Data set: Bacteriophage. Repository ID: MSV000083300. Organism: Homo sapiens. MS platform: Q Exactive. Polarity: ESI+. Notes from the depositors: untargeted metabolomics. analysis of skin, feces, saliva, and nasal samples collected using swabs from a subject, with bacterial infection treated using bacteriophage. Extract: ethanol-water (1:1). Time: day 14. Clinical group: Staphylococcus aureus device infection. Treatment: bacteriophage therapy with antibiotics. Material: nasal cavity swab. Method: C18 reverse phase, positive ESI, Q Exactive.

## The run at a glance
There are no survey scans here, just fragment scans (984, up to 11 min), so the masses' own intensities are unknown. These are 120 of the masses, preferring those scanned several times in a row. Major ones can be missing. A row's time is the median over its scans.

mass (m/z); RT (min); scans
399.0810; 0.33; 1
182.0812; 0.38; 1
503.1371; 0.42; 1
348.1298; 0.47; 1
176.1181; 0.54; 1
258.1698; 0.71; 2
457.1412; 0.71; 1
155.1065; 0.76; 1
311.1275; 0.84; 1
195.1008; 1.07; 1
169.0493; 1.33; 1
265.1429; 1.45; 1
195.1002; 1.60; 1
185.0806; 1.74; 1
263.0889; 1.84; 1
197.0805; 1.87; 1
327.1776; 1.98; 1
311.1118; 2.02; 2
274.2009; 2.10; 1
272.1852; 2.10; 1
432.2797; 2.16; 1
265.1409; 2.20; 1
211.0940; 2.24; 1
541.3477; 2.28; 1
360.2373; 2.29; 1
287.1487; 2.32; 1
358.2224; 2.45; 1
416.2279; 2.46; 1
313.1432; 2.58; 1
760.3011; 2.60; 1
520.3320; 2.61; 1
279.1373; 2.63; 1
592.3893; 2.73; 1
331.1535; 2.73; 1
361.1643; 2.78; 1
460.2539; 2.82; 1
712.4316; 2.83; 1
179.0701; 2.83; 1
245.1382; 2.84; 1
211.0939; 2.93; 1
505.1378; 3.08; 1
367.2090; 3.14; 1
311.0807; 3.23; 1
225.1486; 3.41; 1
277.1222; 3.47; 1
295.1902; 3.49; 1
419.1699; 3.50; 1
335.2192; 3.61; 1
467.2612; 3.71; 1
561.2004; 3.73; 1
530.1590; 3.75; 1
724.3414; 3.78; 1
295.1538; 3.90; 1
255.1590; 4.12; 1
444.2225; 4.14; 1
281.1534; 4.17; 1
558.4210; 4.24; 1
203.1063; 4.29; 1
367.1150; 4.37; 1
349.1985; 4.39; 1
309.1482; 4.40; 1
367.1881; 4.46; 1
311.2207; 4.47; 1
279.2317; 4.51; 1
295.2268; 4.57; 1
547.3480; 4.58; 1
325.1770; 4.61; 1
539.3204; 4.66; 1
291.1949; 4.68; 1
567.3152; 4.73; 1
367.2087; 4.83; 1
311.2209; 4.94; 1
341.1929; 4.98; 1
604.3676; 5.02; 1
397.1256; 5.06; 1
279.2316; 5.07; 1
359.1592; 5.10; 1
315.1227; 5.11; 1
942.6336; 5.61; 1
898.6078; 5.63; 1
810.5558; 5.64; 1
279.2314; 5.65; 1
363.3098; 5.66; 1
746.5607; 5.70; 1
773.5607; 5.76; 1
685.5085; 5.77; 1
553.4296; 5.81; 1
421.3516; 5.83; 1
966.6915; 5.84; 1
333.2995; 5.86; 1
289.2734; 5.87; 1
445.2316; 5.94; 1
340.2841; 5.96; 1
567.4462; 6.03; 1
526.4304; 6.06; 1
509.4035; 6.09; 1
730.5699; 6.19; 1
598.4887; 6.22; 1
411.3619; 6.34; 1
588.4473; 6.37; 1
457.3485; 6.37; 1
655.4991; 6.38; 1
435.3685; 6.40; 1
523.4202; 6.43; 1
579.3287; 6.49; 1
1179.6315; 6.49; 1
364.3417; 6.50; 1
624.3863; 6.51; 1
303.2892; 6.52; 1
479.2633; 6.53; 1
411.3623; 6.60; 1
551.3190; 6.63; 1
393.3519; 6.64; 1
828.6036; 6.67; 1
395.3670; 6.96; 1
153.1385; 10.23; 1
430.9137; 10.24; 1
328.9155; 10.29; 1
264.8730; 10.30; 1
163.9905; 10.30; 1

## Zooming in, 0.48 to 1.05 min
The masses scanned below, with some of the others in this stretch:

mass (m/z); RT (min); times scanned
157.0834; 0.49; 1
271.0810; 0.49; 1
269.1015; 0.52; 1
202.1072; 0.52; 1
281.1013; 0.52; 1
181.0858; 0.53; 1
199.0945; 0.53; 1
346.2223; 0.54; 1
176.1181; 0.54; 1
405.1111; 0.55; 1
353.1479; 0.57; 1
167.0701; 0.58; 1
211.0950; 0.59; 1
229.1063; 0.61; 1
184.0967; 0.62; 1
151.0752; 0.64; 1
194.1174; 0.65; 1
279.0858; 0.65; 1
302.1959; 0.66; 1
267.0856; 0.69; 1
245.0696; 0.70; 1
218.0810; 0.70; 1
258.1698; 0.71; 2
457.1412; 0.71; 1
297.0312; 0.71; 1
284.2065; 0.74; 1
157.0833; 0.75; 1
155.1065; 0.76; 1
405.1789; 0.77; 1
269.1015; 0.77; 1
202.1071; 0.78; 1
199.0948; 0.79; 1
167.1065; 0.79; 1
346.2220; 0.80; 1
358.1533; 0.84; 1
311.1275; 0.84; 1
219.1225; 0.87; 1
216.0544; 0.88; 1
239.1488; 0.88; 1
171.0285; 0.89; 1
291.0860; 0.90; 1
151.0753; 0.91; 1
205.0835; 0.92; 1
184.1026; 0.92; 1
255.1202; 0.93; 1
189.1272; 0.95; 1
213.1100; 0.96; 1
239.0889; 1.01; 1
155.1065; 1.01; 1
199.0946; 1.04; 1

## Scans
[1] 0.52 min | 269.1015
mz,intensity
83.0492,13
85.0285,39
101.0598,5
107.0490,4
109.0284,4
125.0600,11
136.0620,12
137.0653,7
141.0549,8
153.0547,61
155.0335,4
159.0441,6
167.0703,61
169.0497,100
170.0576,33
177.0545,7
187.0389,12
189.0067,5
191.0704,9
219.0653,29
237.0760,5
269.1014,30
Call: Formula candidates: C13H17O6+, score 0.84. Top candidate: [M+H]+ of C13H16O6. Assuming C13H17O6+: assigned ions: 237.0760 C12H13O5+, 219.0653 C12H11O4+, 191.0704 C11H11O3+, 187.0389 C11H7O3+, 177.0545 C10H9O3+, 169.0497 C8H9O4+, 167.0703 C9H11O3+, 159.0441 C10H7O2+, 153.0547 C8H9O3+, 141.0549 C7H9O3+, 125.0600 C7H9O2+, 109.0284 C6H5O2+, 107.0490 C7H7O+, 101.0598 C5H9O2+, 85.0285 C4H5O2+, 83.0492 C5H7O+. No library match.

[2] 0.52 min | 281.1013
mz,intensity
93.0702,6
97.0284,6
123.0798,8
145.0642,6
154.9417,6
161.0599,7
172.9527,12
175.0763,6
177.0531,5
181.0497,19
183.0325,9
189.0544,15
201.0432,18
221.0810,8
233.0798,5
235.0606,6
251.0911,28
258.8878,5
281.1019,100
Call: Precursor loses CH2O to 251.0911, C2H6O to 235.0606, C2H4O2 to 221.0810. Small ions: 97.0284 C5H5O2+, 93.0702 C7H9+. Formula: undetermined. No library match.

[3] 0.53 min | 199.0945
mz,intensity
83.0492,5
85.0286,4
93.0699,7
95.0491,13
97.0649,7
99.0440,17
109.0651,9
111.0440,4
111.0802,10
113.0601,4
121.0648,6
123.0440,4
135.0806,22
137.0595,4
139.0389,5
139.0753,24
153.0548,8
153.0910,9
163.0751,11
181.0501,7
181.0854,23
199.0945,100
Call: Small ions: 153.0910 C9H13O2+, 153.0548 C8H9O3+, 139.0753 C8H11O2+, 139.0389 C7H7O3+, 137.0595 C8H9O2+, 123.0440 C7H7O2+, 121.0648 C8H9O+, 111.0802 C7H11O+, 111.0440 C6H7O2+, 99.0440 C5H7O2+, 95.0491 C6H7O+, 93.0699 C7H9+. Formula: undetermined. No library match.

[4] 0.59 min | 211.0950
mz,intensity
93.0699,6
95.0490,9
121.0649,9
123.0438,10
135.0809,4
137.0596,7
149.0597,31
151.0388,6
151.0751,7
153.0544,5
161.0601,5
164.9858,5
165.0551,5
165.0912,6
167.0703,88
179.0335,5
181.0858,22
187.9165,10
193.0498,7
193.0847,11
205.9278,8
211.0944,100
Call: Precursor loses H2O to 193.0847. Small ions: 167.0703 C9H11O3+, 165.0912 C10H13O2+, 153.0544 C8H9O3+, 137.0596 C8H9O2+, 123.0438 C7H7O2+, 121.0649 C8H9O+, 95.0490 C6H7O+, 93.0699 C7H9+. Formula: undetermined. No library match.

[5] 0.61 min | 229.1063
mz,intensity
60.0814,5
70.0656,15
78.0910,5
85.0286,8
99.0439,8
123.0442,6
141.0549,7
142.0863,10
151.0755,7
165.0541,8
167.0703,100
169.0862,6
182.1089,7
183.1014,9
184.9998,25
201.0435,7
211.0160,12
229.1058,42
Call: Small ions: 169.0862 C9H13O3+, 167.0703 C9H11O3+, 151.0755 C9H11O2+, 141.0549 C7H9O3+, 123.0442 C7H7O2+, 99.0439 C5H7O2+, 85.0286 C4H5O2+. Formula: undetermined. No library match.

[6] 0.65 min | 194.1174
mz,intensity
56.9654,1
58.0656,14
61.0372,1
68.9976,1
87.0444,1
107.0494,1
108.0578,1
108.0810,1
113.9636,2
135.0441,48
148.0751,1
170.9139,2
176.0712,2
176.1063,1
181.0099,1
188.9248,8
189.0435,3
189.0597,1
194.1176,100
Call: Tentatively (4-carboxyphenyl)methyl-trimethylazanium, C[N+](C)(C)Cc1ccc(C(=O)O)cc1 or a related isomer (C11H16NO2, [M]+).
Structure candidates for C11H16NO2 [M]+, most likely first:
(4-carboxyphenyl)methyl-trimethylazanium, C[N+](C)(C)Cc1ccc(C(=O)O)cc1 (0.50)
(3-carboxyphenyl)methyl-trimethylazanium, C[N+](C)(C)Cc1cccc(C(=O)O)c1 (0.06)
none of these (0.44)
Fragment ions:
194.1176 = C11H16NO2+ precursor
135.0441 = C8H7O2+ (loss of C3H9N)
58.0656 = C3H8N+ (loss of C8H8O2)

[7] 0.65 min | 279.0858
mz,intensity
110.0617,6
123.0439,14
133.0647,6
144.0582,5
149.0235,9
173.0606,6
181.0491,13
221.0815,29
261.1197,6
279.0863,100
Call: Ion formula probably C14H15O6+. This ion alone may not settle the call.
Fragment ions:
279.0863 = C14H15O6+ precursor
221.0815 = C12H13O4+ (loss of C2H2O2)
181.0491 = C9H9O4+ (loss of C5H6O2)
173.0606 = C11H9O2+ (loss of C3H6O4)
149.0235 = C8H5O3+ (loss of C6H10O3)
133.0647 = C9H9O+ (loss of C5H6O5)
123.0439 = C7H7O2+ (loss of C7H8O4)

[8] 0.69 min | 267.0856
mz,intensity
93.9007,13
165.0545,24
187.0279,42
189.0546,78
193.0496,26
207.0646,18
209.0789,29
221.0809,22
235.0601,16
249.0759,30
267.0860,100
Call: Ion C13H15O6+, likely [M+H]+ of C13H14O6; structure open.
Fragment ions:
267.0860 = C13H15O6+ precursor
249.0759 = C13H13O5+ (loss of H2O)
235.0601 = C12H11O5+ (loss of CH4O)
221.0809 = C12H13O4+ (loss of CH2O2)
207.0646 = C11H11O4+ (loss of C2H4O2)
193.0496 = C10H9O4+ (loss of C3H6O2)
189.0546 = C11H9O3+ (loss of C2H6O3)
165.0545 = C9H9O3+ (loss of C4H6O3)

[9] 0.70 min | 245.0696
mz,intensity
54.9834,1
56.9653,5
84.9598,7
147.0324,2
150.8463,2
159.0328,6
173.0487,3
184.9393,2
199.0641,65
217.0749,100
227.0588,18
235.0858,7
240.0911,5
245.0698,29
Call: Reads as metal adduct ion.

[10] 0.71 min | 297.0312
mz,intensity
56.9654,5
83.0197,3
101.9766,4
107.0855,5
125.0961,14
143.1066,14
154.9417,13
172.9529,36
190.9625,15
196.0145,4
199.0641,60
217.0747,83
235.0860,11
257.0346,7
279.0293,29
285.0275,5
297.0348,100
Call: Precursor loses SO3 to 217.0747. Formula: undetermined. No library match.

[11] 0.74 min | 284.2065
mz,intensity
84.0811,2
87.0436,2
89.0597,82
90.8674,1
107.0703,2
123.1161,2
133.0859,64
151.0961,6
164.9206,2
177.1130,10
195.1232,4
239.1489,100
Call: [M+NH4]+ of C12H26O6; best candidate, uncertain: 3,6,9,12,15-Pentaoxaheptadecan-1-ol, CCOCCOCCOCCOCCOCCO.
Structure candidates for C12H26O6 [M+NH4]+, most likely first:
3,6,9,12,15-Pentaoxaheptadecan-1-ol, CCOCCOCCOCCOCCOCCO (0.55)
none of these (0.45)
Fragment ions:
239.1489 = C10H23O6+ (loss of C2H7N)
151.0961 = C6H15O4+ (loss of C6H15NO2)
133.0859 = C6H13O3+
89.0597 = C4H9O2+

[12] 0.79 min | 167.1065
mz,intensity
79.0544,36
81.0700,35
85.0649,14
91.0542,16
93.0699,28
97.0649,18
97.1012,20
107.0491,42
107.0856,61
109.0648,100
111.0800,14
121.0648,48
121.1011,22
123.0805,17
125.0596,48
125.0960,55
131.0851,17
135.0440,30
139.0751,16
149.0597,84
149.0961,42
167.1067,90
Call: Ion C10H15O2+, likely [M+H]+ of C10H14O2; structure open.
Fragment ions:
167.1067 = C10H15O2+ precursor
149.0961 = C10H13O+ (loss of H2O)
139.0751 = C8H11O2+ (loss of C2H4)
131.0851 = C10H11+ (loss of 2 H2O)
125.0960 = C8H13O+ (loss of C2H2O)
125.0596 = C7H9O2+ (loss of C3H6)
123.0805 = C8H11O+ (loss of C2H4O)
121.1011 = C9H13+ (loss of CH2O2)
121.0648 = C8H9O+ (loss of C2H6O)
111.0800 = C7H11O+ (loss of C3H4O)
109.0648 = C7H9O+ (loss of C3H6O)
107.0856 = C8H11+ (loss of C2H4O2)
107.0491 = C7H7O+ (loss of C3H8O)
97.1012 = C7H13+ (loss of C3H2O2)
97.0649 = C6H9O+ (loss of C4H6O)
93.0699 = C7H9+ (loss of C3H6O2)
91.0542 = C7H7+ (loss of C3H8O2)
85.0649 = C5H9O+ (loss of C5H6O)
81.0700 = C6H9+ (loss of C4H6O2)
79.0544 = C6H7+ (loss of C4H8O2)

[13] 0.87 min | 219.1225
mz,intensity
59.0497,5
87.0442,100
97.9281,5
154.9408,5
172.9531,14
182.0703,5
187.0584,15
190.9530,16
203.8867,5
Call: Small ions: 87.0442 C4H7O2+. Formula candidates: C10H19O5+, score 0.13. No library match.

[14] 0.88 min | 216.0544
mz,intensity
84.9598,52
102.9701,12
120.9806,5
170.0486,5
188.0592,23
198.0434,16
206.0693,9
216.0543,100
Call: Likely calcium adduct ion: CaC7H14NO4+.

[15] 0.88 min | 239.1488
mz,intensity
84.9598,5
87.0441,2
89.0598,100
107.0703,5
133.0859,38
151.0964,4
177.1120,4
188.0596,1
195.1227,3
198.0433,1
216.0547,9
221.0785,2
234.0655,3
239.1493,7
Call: [M+H]+ of C10H22O6, probably pentaethylene glycol, OCCOCCOCCOCCOCCO.
Structure candidates for C10H22O6 [M+H]+, most likely first:
pentaethylene glycol, OCCOCCOCCOCCOCCO (0.84)
none of these (0.16)
Fragment ions:
239.1493 = C10H23O6+ precursor
151.0964 = C6H15O4+ (loss of C4H8O2)
133.0859 = C6H13O3+ (loss of C4H10O3)
107.0703 = C4H11O3+ (loss of C6H12O3)
89.0598 = C4H9O2+ (loss of C6H14O4)

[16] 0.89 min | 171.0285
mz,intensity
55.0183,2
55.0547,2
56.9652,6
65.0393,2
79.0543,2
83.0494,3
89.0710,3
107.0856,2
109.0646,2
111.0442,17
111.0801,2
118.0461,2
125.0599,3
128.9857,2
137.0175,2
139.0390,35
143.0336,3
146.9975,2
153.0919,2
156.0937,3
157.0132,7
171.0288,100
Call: Ion formula probably C7H7O5+. This spectrum alone may not be enough to confirm it.

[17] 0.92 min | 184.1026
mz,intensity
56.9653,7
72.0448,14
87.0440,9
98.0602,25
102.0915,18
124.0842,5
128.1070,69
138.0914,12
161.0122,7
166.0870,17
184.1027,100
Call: Formula: undetermined. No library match.

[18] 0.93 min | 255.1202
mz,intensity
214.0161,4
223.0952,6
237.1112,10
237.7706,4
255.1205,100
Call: Ion formula probably C11H20NaO5+. A better scan would help confirm this.

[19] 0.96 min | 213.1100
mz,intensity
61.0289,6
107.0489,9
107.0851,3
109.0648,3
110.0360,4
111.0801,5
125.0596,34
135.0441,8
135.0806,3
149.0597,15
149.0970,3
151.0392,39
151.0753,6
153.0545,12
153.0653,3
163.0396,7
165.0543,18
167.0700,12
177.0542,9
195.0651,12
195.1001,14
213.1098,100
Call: Ion formula probably C9H18NaO4+. This spectrum alone may not be enough to confirm it.

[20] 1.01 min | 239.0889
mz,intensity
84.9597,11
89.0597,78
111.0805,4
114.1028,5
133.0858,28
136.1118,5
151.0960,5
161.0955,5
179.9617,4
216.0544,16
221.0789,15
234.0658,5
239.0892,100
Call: Ion C10H16NaO5+, likely [M+Na]+ of C10H16O5; structure open. A better scan would help confirm this.
Fragment ions:
239.0892 = C10H16NaO5+ precursor
221.0789 = C10H14NaO4+ (loss of H2O)
151.0960 = C6H15O4+ (loss of C4HNaO)
133.0858 = C6H13O3+ (loss of C4H3NaO2)
111.0805 = C7H11O+ (loss of C3H5NaO4)
89.0597 = C4H9O2+ (loss of C6H7NaO3)

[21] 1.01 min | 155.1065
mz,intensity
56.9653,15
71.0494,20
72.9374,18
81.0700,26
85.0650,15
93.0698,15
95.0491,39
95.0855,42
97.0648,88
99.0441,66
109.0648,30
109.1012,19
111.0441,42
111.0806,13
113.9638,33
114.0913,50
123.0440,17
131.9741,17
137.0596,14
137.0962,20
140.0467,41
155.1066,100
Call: Ion C9H15O2+, likely [M+H]+ of C9H14O2; structure open.
Fragment ions:
155.1066 = C9H15O2+ precursor
137.0962 = C9H13O+ (loss of H2O)
111.0806 = C7H11O+ (loss of C2H4O)
111.0441 = C6H7O2+ (loss of C3H8)
109.1012 = C8H13+ (loss of CH2O2)
109.0648 = C7H9O+ (loss of C2H6O)
99.0441 = C5H7O2+ (loss of C4H8)
97.0648 = C6H9O+ (loss of C3H6O)
95.0855 = C7H11+ (loss of C2H4O2)
95.0491 = C6H7O+ (loss of C3H8O)
93.0698 = C7H9+ (loss of C2H6O2)
85.0650 = C5H9O+ (loss of C4H6O)
81.0700 = C6H9+ (loss of C3H6O2)
71.0494 = C4H7O+ (loss of C5H8O)

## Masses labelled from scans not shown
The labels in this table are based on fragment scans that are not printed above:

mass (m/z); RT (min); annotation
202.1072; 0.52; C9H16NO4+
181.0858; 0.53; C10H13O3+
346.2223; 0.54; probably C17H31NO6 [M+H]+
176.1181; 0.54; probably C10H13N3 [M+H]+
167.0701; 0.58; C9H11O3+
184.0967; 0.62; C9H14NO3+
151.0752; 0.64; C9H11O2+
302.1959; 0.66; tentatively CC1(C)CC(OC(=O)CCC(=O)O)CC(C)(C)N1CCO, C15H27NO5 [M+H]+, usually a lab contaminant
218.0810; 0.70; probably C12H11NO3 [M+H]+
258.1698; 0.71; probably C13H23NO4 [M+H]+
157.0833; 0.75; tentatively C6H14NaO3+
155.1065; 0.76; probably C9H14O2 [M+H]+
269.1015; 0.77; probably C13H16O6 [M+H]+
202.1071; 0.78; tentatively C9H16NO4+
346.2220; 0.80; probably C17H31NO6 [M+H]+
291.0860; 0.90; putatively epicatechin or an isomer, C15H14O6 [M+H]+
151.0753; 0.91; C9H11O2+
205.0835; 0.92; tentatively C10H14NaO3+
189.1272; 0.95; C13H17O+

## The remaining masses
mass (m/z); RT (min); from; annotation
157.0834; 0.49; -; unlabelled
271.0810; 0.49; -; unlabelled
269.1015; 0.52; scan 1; unlabelled
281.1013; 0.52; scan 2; unlabelled
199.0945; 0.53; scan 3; unlabelled
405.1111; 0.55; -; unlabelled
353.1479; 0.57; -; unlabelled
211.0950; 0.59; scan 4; unlabelled
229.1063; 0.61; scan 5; unlabelled
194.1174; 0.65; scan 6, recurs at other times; tentatively (4-carboxyphenyl)methyl-trimethylazanium or an isomer, C11H16NO2 [M]+, usually a lab contaminant (perhaps background, or a peak's tail)
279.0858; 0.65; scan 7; tentatively C14H15O6+
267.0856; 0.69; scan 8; probably C13H14O6 [M+H]+
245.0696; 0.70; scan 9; probably a metal adduct ion
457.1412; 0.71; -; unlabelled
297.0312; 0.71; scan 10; unlabelled
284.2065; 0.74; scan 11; tentatively 3,6,9,12,15-Pentaoxaheptadecan-1-ol, C12H26O6 [M+NH4]+, usually a lab contaminant
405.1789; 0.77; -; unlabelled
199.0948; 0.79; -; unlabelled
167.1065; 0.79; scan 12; probably C10H14O2 [M+H]+
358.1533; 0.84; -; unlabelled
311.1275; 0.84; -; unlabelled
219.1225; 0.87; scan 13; unlabelled
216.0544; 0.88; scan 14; probably a calcium adduct ion
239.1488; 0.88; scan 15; likely pentaethylene glycol, C10H22O6 [M+H]+, usually a lab contaminant
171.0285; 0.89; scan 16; tentatively C7H7O5+
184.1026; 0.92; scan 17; unlabelled
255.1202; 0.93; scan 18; tentatively C11H20NaO5+
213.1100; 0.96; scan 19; tentatively C9H18NaO4+
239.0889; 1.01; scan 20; probably C10H16O5 [M+Na]+
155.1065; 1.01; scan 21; probably C9H14O2 [M+H]+
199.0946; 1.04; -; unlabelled